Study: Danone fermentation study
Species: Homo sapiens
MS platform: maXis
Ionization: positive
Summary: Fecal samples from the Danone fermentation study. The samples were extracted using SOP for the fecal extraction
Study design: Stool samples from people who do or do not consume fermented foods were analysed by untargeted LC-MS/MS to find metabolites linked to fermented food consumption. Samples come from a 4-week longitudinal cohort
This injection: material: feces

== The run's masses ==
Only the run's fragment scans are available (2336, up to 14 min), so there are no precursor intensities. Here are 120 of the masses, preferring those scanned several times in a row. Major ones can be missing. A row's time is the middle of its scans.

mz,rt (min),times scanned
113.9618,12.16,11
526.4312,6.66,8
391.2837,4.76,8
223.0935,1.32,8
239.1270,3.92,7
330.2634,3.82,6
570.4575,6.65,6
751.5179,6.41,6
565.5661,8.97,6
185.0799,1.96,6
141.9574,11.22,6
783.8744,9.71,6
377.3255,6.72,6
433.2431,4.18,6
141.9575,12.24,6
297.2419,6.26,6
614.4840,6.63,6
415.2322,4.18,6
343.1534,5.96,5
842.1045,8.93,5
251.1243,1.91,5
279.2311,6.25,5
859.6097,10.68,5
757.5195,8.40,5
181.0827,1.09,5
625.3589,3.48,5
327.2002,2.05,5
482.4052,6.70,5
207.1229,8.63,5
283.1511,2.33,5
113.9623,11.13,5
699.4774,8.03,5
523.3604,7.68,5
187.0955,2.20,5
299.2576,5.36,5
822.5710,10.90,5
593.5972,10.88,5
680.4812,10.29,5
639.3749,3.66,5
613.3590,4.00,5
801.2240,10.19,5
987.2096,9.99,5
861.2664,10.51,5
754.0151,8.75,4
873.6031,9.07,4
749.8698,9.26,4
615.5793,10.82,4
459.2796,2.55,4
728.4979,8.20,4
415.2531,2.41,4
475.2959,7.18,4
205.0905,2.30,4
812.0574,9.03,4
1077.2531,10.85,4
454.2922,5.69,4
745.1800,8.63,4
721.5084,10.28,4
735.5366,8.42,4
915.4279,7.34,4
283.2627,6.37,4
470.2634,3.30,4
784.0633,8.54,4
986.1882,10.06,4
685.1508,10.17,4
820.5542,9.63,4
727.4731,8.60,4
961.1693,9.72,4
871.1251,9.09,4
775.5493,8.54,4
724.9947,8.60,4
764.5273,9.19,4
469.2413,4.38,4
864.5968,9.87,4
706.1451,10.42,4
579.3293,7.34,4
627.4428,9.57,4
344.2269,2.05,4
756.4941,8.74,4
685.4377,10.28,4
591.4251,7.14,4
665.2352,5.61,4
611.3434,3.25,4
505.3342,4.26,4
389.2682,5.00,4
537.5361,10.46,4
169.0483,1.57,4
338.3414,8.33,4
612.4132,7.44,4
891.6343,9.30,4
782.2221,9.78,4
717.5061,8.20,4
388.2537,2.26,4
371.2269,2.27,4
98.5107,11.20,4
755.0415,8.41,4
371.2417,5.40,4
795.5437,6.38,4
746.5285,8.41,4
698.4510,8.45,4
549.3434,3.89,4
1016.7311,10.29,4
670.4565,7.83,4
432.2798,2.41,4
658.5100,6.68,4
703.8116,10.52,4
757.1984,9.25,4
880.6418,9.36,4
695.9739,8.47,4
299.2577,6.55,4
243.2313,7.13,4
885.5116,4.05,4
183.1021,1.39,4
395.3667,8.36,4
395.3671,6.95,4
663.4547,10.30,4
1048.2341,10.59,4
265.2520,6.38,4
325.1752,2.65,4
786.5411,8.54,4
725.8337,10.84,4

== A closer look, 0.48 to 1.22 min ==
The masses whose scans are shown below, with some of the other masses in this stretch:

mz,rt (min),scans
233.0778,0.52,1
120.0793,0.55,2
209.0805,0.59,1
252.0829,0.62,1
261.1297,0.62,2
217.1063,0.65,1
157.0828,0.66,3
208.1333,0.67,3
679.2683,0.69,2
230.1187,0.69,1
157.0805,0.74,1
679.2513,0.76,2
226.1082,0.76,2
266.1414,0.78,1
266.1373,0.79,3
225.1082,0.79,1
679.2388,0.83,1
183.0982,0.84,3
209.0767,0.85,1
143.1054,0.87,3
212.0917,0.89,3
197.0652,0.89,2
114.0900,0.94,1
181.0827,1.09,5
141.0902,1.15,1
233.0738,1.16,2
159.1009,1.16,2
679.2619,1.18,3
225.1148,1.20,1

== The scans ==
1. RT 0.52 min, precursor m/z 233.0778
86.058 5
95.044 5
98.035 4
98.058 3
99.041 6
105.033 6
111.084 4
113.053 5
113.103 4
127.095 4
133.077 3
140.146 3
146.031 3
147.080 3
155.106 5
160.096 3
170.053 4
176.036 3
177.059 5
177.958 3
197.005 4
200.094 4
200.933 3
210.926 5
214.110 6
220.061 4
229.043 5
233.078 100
Ion formula probably C11H14NaO4+.

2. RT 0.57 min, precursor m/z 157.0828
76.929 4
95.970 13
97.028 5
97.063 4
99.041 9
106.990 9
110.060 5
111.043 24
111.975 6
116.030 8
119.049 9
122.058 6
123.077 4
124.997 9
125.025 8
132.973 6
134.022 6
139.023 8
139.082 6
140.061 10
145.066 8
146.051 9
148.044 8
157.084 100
Ion formula probably C6H14NaO3+. The call may need more than this one scan.

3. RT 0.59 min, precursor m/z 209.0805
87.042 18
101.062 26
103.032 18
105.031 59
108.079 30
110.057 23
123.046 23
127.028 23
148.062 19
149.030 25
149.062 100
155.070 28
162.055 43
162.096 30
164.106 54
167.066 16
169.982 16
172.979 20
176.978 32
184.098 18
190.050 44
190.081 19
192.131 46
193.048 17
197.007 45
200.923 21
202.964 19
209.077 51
Ion formula probably C11H13O4+. Another ion of the same compound would help confirm this.

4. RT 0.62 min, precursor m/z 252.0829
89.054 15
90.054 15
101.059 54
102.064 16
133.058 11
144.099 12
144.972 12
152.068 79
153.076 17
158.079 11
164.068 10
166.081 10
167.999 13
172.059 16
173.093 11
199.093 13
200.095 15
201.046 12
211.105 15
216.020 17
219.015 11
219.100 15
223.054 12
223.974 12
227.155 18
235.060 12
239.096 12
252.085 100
Mass differences fit C3H2O3 to 166.081. Low-mass fragments fit 90.054 C3H8NO2+.

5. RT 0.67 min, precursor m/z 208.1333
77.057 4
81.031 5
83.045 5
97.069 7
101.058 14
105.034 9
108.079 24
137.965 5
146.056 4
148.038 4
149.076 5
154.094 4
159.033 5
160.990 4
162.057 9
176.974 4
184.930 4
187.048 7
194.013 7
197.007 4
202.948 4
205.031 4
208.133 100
Ion formula C12H18NO2+; adduct and structure open. A better scan would help confirm this.

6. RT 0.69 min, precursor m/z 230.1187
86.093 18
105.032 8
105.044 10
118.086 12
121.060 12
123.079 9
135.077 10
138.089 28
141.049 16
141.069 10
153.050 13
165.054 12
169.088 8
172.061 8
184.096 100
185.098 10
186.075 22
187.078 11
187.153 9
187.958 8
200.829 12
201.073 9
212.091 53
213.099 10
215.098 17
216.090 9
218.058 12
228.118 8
Low-mass fragments fit 141.069 C11H9+.

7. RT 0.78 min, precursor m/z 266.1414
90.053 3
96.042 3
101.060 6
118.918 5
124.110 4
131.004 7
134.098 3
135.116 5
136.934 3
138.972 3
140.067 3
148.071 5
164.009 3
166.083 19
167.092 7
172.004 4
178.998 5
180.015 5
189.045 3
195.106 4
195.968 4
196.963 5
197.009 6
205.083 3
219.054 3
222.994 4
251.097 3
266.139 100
Mass differences fit C5H8O4 to 134.098. Low-mass fragments fit 135.116 C10H15+, 124.110 C8H14N+.

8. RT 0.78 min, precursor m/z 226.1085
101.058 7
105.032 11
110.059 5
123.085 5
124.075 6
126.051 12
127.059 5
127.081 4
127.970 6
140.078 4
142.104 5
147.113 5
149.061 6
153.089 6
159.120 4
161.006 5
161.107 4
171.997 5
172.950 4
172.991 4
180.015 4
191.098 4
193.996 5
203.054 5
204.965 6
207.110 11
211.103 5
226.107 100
Ion formula probably C11H16NO4+. A better scan would help confirm this.

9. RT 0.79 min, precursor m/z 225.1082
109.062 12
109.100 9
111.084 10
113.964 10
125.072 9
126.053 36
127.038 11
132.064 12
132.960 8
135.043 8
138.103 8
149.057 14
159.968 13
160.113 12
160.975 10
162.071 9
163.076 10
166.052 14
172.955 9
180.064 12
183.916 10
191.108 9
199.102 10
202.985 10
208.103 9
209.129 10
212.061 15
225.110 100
Low-mass fragments fit 132.064 C5H10NO3+, 109.100 C8H13+.

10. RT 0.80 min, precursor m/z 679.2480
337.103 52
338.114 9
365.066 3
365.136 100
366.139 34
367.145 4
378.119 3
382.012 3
Candidate ion formulas, none certain: C35H39N2O12+ 0.09.

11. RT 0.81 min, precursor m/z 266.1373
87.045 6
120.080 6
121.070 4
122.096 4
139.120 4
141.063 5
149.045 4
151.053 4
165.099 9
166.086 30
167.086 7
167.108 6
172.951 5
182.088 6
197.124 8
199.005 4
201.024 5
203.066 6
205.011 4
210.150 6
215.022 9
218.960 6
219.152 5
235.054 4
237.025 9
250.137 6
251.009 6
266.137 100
Ion formula probably C14H20NO4+. A better scan would help confirm this.

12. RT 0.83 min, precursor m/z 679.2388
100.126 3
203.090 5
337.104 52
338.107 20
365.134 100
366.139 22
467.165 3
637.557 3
Ion formula probably C35H35N8O5S+. A better scan would help confirm this.
Candidates for C35H34N8O5S [M+H]+, with the chance of each:
[C-]#[N+]C(=Cc1cc2c(s1)-c1ccc(N(C)CCOC(=O)NCc3ccc(COc4nc(N)nc5nc[nH]c45)cc3)cc1C2(C)C)C(=O)OC (0.13)
COC(=O)C(C#N)=Cc1cc2c(s1)-c1ccc(N(C)CCOC(=O)NCc3ccc(COc4nc(N)nc5nc[nH]c45)cc3)cc1C2(C)C (0.07)
none of these (0.80)

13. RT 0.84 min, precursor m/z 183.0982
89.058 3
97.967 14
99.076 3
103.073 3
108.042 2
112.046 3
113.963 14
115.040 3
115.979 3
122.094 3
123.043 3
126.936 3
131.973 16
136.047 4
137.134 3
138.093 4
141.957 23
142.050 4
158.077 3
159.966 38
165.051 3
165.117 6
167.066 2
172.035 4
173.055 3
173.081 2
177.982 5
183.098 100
Reads as inorganic or metal-containing ion.

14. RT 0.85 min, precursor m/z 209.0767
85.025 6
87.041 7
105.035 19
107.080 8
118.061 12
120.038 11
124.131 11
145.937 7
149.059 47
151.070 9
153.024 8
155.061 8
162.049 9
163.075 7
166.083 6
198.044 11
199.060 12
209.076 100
Ion formula probably C9H14NaO4+. A better scan would help confirm this.

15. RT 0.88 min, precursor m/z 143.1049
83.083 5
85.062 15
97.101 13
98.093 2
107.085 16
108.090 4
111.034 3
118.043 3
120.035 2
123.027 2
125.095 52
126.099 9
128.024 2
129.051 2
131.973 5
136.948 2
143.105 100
Mass differences fit H2O to 125.095. Low-mass fragments fit 97.101 C7H13+.

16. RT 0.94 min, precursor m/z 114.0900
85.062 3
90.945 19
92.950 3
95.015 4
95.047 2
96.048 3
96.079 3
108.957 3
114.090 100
Reads as inorganic or metal-containing ion. A better scan would help confirm this.

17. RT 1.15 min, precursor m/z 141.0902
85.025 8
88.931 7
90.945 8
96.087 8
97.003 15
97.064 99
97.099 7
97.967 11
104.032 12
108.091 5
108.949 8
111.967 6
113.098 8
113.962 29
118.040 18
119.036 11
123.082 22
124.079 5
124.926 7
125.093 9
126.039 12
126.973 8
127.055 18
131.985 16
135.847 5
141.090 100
Ion formula probably C8H13O2+.

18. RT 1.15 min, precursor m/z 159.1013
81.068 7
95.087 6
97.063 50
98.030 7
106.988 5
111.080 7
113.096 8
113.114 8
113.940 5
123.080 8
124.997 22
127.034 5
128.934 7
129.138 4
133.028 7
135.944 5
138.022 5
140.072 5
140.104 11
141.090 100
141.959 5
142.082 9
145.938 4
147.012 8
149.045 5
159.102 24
Ion C8H15O3+, likely [M+H]+ of C8H14O3; structure open. A better scan would help confirm this.
Peak assignments:
97.063: C6H9O+ (loss of C2H6O2)
111.080: C7H11O+ (loss of CH4O2)
113.096: C7H13O+ (loss of CH2O2)
123.080: C8H11O+ (loss of 2 H2O)
141.090: C8H13O2+ (loss of H2O)
159.102: C8H15O3+ precursor

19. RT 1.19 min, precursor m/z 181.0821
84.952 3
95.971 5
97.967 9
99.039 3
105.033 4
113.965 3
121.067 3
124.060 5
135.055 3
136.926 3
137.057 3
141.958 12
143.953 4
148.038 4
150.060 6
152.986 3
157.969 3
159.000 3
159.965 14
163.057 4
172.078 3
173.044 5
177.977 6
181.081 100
Comes out with scan 18, and together they fit one molecule, C8H14O3, as [M+H]+ there and [M+Na]+ here. Going by this scan only: Reads as inorganic or metal-containing ion. A better scan would help confirm this.

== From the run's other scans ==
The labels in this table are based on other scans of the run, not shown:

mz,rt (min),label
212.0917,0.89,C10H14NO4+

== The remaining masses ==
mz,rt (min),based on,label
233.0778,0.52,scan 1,tentatively C11H14NaO4+
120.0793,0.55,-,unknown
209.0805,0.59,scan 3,tentatively C11H13O4+
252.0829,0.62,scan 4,unknown
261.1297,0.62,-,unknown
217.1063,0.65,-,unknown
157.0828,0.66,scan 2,tentatively C6H14NaO3+
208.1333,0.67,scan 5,probably C12H18NO2+
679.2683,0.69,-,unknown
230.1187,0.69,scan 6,unknown
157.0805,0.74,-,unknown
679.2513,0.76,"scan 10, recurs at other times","unknown (perhaps background, or a peak's tail)"
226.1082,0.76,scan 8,tentatively C11H16NO4+
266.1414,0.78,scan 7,unknown
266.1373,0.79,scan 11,tentatively C14H20NO4+
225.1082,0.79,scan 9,unknown
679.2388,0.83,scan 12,tentatively C35H35N8O5S+
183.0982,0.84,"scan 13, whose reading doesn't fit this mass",unknown
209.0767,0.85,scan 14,tentatively C9H14NaO4+
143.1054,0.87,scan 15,unknown
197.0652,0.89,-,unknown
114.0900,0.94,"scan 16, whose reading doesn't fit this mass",unknown
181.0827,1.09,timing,probably [M+Na]+ of the molecule that gives 159.1009 (C8H14O3)
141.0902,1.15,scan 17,tentatively C8H13O2+
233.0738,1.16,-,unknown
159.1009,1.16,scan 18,probably C8H14O3 [M+H]+
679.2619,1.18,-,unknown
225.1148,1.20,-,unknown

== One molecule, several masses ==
- At 1.16 min, 2 masses probably come from one molecule, C8H14O3: 159.1009 [M+H]+ and 181.0827 [M+Na]+.